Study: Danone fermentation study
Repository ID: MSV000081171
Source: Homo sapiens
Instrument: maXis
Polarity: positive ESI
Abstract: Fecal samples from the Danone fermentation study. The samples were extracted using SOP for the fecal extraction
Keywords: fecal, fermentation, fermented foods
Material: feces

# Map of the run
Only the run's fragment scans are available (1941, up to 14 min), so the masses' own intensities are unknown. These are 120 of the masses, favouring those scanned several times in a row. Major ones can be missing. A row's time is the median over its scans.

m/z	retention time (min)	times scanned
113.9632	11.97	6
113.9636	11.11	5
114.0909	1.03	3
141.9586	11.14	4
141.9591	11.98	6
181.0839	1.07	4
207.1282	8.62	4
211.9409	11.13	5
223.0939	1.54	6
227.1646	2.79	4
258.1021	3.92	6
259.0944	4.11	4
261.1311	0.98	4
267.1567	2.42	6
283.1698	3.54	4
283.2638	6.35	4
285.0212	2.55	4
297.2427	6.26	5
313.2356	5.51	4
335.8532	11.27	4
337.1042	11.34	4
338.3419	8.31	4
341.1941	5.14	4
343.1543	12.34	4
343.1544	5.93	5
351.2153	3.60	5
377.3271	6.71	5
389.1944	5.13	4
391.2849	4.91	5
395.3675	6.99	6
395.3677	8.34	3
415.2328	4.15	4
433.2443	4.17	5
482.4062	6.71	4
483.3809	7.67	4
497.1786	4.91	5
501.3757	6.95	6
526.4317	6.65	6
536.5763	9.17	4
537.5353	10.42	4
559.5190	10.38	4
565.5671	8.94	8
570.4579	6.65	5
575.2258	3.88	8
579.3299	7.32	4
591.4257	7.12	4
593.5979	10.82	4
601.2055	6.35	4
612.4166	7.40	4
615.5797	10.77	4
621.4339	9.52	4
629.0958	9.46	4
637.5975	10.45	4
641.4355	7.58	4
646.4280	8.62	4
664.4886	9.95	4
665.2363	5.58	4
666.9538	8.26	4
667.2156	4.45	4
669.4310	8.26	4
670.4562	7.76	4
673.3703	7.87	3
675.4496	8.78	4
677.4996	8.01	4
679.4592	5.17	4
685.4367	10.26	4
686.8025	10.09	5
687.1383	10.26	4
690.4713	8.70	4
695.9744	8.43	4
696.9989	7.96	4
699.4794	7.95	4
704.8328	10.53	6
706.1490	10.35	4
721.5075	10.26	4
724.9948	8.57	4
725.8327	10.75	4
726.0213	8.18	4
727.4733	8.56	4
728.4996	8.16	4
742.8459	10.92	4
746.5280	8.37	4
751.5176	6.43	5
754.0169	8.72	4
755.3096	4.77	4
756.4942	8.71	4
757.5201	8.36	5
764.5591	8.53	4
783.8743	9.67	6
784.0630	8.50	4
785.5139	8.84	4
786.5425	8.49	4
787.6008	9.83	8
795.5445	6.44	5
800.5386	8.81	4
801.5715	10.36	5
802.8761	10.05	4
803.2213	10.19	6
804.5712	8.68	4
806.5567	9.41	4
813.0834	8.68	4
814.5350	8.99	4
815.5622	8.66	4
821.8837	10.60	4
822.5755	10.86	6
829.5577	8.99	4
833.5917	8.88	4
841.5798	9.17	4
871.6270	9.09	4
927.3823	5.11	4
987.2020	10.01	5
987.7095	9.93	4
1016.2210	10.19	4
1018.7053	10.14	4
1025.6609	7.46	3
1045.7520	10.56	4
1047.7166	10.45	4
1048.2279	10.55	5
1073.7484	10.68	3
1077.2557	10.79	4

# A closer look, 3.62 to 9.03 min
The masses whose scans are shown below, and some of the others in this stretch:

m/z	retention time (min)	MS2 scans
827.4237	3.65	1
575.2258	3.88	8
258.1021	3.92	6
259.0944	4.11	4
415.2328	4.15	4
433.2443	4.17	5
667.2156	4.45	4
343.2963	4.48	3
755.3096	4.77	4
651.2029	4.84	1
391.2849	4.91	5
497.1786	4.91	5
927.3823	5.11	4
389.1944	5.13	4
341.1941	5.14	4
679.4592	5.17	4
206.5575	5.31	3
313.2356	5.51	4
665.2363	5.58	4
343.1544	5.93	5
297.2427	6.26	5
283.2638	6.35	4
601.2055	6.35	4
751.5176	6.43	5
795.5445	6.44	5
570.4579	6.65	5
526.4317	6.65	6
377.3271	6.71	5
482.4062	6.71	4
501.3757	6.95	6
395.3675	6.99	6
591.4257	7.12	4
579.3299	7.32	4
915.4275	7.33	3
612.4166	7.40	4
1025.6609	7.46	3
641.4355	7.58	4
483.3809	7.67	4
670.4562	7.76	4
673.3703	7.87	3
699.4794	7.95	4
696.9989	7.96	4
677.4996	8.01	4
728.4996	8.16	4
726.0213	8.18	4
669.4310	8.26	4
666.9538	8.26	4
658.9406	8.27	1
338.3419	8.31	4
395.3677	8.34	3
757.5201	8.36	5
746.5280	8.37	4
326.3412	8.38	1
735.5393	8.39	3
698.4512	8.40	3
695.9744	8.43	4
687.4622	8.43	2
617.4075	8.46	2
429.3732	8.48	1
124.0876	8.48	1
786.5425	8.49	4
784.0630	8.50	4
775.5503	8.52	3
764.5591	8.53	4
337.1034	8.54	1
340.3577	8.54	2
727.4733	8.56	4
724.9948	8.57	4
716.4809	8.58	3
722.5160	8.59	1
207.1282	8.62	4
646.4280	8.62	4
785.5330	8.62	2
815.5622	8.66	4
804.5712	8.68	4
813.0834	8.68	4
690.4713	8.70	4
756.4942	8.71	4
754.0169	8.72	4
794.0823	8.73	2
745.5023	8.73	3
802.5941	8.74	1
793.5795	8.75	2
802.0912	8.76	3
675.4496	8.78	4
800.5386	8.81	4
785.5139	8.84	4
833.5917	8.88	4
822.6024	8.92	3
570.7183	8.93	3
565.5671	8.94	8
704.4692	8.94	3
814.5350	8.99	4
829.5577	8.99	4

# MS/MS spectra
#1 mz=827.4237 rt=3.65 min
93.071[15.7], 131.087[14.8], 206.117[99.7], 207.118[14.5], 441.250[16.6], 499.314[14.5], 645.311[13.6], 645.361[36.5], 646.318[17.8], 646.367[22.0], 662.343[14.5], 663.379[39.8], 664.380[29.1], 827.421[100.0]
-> Fragments with one fitting formula: 93.071 C7H9+. Formula: undetermined. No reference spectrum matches.

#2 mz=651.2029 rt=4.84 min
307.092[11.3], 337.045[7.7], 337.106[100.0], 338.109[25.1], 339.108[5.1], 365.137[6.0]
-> Formula candidates: C29H35N2O15+ 0.22. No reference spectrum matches.

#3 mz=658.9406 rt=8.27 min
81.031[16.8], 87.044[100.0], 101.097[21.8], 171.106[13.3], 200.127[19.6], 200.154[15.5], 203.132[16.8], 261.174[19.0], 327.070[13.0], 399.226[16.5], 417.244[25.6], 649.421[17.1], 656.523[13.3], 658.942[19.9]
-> Fragments with one fitting formula: 101.097 C6H13O+, 87.044 C4H7O2+. Formula: undetermined. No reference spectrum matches.

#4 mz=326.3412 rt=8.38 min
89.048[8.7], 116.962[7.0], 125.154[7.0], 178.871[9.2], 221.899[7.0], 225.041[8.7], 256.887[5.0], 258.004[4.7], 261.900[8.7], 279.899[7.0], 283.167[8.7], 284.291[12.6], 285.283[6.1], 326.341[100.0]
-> Ion formula probably C21H44NO+. This scan alone may not settle the call.

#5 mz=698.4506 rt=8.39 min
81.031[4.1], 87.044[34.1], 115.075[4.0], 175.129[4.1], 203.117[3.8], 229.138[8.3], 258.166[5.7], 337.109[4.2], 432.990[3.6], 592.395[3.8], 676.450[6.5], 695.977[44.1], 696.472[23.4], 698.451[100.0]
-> Fragments with one fitting formula: 87.044 C4H7O2+. Formula: undetermined. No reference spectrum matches.

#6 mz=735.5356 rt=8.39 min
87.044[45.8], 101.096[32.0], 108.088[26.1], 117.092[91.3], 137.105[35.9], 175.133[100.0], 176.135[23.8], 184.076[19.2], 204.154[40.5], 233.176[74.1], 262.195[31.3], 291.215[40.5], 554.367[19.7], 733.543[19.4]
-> Fragments with one fitting formula: 117.092 C6H13O2+, 101.096 C6H13O+, 87.044 C4H7O2+. Formula: undetermined. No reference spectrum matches.

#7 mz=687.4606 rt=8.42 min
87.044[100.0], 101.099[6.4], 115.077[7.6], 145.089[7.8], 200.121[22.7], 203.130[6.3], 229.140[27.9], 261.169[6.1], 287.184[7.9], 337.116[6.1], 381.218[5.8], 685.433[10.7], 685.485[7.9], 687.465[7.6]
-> Fragments with one fitting formula: 87.044 C4H7O2+. Formula: undetermined. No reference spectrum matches.

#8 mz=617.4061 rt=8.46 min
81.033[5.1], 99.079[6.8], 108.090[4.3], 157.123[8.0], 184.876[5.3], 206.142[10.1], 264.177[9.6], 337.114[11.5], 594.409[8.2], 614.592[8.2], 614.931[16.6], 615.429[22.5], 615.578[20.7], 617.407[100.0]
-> Ion formula probably C36H57O8+. This scan alone may not settle the call.

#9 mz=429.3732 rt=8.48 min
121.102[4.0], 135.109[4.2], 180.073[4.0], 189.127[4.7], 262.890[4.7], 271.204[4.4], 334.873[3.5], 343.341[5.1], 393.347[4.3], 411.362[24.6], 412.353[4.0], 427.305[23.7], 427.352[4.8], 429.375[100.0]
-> Composition C29H49O2+; not identified further.

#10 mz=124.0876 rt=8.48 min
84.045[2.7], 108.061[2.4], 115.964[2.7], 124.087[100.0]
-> Ion formula probably C6H10N3+. This scan alone may not settle the call.

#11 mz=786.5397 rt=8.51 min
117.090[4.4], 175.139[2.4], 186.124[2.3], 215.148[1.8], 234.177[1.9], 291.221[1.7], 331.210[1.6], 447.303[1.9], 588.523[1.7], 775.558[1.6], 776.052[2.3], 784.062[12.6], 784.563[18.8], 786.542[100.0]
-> Ion formula probably C46H77NO7P+. This scan alone may not settle the call.

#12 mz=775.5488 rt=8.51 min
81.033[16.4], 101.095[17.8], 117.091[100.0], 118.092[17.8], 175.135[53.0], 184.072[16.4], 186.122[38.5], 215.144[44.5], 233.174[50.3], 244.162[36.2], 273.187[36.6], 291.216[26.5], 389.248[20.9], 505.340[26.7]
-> Fragments with one fitting formula: 117.091 C6H13O2+. Formula: undetermined. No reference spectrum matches.

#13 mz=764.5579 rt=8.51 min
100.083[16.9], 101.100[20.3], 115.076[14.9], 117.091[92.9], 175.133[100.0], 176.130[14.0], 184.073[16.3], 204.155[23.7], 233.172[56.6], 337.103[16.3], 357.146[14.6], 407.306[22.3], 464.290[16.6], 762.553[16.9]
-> Ion formula probably C44H79NO7P+.
Peak assignments: 115.076 C6H11O2+ | 117.091 C6H13O2+ | 175.133 C9H19O3+ | 184.073 C5H15NO4P+ | 464.290 C26H43NO4P+

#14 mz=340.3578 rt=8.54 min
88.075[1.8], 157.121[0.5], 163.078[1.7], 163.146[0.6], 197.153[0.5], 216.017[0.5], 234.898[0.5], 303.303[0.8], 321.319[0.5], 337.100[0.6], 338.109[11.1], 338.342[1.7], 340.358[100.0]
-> Ion formula probably C22H46NO+.

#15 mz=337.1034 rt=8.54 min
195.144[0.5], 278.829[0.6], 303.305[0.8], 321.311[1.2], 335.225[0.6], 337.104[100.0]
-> Ion formula probably C18H18NaO5+. This scan alone may not settle the call.

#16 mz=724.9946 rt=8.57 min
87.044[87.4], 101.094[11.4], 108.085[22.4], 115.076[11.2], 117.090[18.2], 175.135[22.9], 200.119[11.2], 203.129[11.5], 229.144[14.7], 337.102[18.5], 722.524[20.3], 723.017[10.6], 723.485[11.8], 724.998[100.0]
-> Fragments with one fitting formula: 87.044 C4H7O2+. Formula: undetermined. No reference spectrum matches.

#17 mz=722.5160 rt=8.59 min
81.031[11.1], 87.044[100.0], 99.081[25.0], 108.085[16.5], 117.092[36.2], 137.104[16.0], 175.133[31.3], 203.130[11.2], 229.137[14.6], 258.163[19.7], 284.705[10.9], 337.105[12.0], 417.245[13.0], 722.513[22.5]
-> Fragments with one fitting formula: 99.081 C6H11O+, 87.044 C4H7O2+. Formula: undetermined. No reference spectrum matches.

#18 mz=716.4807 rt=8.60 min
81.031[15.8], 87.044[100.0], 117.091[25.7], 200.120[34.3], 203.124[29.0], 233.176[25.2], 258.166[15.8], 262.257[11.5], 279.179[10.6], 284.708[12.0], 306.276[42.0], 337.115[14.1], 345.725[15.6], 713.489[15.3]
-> Fragments with one fitting formula: 117.091 C6H13O2+, 87.044 C4H7O2+. Formula: undetermined. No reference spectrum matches.

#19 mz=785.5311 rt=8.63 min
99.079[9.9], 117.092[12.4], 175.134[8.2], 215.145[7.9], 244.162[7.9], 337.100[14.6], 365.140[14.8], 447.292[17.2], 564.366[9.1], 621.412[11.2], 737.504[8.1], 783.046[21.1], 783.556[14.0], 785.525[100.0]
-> Formula: undetermined. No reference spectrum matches.

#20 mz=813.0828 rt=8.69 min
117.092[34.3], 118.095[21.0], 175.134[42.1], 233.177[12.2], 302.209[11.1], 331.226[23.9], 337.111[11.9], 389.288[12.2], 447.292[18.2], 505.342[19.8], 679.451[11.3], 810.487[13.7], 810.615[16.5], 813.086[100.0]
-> Fragments with one fitting formula: 117.092 C6H13O2+. Formula: undetermined. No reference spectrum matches.

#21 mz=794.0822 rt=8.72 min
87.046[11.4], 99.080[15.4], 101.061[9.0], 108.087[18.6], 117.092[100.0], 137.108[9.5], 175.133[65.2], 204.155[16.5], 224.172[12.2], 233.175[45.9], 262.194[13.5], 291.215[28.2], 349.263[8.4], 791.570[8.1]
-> Fragments with one fitting formula: 117.092 C6H13O2+. Formula: undetermined. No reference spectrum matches.

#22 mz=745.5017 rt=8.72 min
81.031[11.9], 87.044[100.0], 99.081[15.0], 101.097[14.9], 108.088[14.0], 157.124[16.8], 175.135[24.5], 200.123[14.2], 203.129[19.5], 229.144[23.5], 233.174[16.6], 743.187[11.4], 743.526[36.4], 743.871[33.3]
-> Fragments with one fitting formula: 101.097 C6H13O+, 99.081 C6H11O+, 87.044 C4H7O2+. Formula: undetermined. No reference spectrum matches.

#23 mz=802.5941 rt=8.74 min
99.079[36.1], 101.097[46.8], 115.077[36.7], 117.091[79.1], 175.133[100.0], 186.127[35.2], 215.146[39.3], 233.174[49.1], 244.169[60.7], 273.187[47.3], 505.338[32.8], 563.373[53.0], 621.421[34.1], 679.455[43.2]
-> Fragments with one fitting formula: 117.091 C6H13O2+. Formula: undetermined. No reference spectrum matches.

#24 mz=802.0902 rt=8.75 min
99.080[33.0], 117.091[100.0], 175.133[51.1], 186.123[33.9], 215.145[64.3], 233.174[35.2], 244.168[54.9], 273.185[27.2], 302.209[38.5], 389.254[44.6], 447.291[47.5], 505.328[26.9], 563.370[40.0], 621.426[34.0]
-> Formula: undetermined. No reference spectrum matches.

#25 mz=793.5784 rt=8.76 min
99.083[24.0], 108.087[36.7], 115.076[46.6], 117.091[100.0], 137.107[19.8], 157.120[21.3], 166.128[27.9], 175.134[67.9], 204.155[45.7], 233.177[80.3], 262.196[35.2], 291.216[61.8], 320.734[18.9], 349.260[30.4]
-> Fragments with one fitting formula: 137.107 C8H13N2+, 115.076 C6H11O2+. Formula: undetermined. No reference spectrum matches.

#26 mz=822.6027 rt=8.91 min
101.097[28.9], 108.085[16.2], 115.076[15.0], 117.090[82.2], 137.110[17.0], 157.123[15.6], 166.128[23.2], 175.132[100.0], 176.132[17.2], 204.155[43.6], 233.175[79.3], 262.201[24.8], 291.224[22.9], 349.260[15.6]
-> Fragments with one fitting formula: 115.076 C6H11O2+, 101.097 C6H13O+. Formula: undetermined. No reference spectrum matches.

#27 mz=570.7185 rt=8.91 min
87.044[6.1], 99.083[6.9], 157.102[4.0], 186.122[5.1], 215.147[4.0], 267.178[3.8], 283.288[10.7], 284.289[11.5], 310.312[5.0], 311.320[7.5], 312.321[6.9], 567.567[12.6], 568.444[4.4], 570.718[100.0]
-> Fragments with one fitting formula: 87.044 C4H7O2+. Formula: undetermined. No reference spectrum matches.

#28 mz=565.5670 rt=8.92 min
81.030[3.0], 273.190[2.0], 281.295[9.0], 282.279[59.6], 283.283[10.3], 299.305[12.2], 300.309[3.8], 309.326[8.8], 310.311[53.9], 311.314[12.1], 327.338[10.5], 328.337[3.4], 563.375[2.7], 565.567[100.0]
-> Likely N-[2-(hexadecanoylamino)ethyl]octadecanamide, CCCCCCCCCCCCCCCCCC(=O)NCCNC(=O)CCCCCCCCCCCCCCC or a close isomer (C36H72N2O2, [M+H]+).
Peak assignments: 281.295 C18H37N2+ | 282.279 C18H36NO+ | 299.305 C18H39N2O+ | 309.326 C20H41N2+ | 310.311 C20H40NO+ | 327.338 C20H43N2O+ | 565.567 C36H73N2O2+ (precursor)

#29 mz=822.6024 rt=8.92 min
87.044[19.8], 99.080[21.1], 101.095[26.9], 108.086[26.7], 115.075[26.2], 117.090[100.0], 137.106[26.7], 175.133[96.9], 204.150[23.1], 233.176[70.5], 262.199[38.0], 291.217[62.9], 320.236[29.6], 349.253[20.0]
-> Fragments with one fitting formula: 99.080 C6H11O+, 87.044 C4H7O2+. Formula: undetermined. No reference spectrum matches.

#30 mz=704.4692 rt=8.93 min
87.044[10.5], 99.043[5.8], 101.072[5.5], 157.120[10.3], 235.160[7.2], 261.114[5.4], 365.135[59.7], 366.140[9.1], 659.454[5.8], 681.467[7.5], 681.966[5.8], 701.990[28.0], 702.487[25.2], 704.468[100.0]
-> Fragments with one fitting formula: 87.044 C4H7O2+. Formula: undetermined. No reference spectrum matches.

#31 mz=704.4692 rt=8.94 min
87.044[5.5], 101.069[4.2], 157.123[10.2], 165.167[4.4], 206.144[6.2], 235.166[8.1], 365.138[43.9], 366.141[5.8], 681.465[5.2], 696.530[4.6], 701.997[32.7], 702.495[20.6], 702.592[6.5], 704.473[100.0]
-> Fragments with one fitting formula: 157.123 C9H17O2+, 87.044 C4H7O2+. Formula: undetermined. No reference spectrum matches.

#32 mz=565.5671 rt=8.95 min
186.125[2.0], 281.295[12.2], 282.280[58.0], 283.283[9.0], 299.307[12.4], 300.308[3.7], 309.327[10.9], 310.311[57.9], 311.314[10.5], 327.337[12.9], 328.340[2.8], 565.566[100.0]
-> Likely N-[2-(hexadecanoylamino)ethyl]octadecanamide, CCCCCCCCCCCCCCCCCC(=O)NCCNC(=O)CCCCCCCCCCCCCCC or a close isomer (C36H72N2O2, [M+H]+). Likely class: Fatty Acyls.
Peak assignments: 281.295 C18H37N2+ | 282.280 C18H36NO+ | 299.307 C18H39N2O+ | 309.327 C20H41N2+ | 310.311 C20H40NO+ | 327.337 C20H43N2O+ | 565.566 C36H73N2O2+ (precursor)

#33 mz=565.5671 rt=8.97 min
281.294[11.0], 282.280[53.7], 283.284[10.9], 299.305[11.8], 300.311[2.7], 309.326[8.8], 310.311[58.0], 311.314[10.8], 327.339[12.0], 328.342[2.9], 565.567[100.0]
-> Likely N-[2-(hexadecanoylamino)ethyl]octadecanamide, CCCCCCCCCCCCCCCCCC(=O)NCCNC(=O)CCCCCCCCCCCCCCC or a close isomer (C36H72N2O2, [M+H]+). Likely class: Fatty Acyls.
Peak assignments: 281.294 C18H37N2+ | 282.280 C18H36NO+ | 299.305 C18H39N2O+ | 309.326 C20H41N2+ | 310.311 C20H40NO+ | 565.567 C36H73N2O2+ (precursor)

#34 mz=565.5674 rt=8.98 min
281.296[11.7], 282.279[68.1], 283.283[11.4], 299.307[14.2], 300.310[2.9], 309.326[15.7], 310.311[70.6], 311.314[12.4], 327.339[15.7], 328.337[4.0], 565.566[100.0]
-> Likely N-[2-(hexadecanoylamino)ethyl]octadecanamide, CCCCCCCCCCCCCCCCCC(=O)NCCNC(=O)CCCCCCCCCCCCCCC or a close isomer (C36H72N2O2, [M+H]+). Likely class: Fatty Acyls.
Peak assignments: 281.296 C18H37N2+ | 282.279 C18H36NO+ | 299.307 C18H39N2O+ | 309.326 C20H41N2+ | 310.311 C20H40NO+ | 565.566 C36H73N2O2+ (precursor)

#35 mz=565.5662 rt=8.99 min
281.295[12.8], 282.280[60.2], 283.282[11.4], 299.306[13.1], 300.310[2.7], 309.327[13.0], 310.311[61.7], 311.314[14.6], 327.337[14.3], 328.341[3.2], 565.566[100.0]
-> Likely N-[2-(hexadecanoylamino)ethyl]octadecanamide, CCCCCCCCCCCCCCCCCC(=O)NCCNC(=O)CCCCCCCCCCCCCCC or a close isomer (C36H72N2O2, [M+H]+). Likely class: Fatty Acyls.
Peak assignments: 281.295 C18H37N2+ | 282.280 C18H36NO+ | 299.306 C18H39N2O+ | 309.327 C20H41N2+ | 310.311 C20H40NO+ | 327.337 C20H43N2O+ | 565.566 C36H73N2O2+ (precursor)

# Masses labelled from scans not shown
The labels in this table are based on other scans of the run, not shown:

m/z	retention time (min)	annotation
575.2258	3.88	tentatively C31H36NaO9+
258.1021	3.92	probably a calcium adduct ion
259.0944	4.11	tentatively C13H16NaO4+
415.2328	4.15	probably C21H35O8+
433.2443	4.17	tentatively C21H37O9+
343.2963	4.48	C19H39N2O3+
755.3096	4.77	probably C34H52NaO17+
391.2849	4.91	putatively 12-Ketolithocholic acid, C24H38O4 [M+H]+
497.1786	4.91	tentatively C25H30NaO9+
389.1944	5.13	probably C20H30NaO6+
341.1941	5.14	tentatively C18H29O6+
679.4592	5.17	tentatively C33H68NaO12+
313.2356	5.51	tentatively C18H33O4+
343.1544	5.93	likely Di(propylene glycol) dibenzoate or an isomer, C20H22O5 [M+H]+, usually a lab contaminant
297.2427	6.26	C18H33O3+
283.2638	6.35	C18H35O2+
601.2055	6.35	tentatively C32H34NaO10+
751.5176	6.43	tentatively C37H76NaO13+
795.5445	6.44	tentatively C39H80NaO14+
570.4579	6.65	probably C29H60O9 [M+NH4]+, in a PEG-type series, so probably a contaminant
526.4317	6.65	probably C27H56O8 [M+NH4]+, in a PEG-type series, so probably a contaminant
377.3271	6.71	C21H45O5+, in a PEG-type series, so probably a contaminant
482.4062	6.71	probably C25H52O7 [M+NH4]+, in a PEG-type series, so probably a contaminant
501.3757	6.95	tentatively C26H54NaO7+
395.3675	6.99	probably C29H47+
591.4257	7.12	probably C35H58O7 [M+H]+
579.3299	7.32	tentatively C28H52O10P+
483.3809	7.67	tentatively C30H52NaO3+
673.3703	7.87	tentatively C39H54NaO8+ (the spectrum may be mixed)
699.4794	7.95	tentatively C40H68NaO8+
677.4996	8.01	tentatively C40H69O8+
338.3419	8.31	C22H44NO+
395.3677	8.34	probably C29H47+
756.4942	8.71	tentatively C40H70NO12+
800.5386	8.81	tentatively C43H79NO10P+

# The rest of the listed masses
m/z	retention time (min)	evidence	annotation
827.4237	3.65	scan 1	not assigned
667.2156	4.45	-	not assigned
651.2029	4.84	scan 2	not assigned
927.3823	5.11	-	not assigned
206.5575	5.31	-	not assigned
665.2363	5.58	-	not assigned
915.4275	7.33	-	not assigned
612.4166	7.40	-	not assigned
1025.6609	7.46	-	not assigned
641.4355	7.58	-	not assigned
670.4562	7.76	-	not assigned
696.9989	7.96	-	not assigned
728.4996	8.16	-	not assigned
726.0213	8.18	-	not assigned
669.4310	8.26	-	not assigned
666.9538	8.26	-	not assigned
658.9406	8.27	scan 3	not assigned
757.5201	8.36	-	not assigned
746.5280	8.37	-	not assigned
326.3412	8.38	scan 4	tentatively C21H44NO+
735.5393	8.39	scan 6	not assigned
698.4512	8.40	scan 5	not assigned
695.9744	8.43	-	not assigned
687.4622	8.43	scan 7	not assigned
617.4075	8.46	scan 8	tentatively C36H57O8+
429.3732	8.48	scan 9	probably C29H49O2+
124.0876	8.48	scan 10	tentatively C6H10N3+
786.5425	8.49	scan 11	tentatively C46H77NO7P+
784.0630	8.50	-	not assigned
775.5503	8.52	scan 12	not assigned
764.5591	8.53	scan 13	tentatively C44H79NO7P+
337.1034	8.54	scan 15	tentatively C18H18NaO5+
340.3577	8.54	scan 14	tentatively C22H46NO+
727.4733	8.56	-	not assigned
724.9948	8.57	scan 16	not assigned
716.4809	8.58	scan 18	not assigned
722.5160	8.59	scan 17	not assigned
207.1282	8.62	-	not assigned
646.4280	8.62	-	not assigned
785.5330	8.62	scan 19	not assigned
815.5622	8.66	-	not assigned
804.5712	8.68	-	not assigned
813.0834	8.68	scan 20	not assigned
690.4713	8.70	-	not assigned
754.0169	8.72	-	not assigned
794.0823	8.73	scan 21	not assigned
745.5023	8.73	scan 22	not assigned
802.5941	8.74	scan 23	not assigned
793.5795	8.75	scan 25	not assigned
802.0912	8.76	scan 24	not assigned
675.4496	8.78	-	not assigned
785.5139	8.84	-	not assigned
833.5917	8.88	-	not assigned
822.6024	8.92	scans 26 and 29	not assigned
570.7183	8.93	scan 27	not assigned
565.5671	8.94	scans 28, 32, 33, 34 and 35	likely N-[2-(hexadecanoylamino)ethyl]octadecanamide or an isomer, C36H72N2O2 [M+H]+, usually a lab contaminant
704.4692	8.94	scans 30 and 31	not assigned
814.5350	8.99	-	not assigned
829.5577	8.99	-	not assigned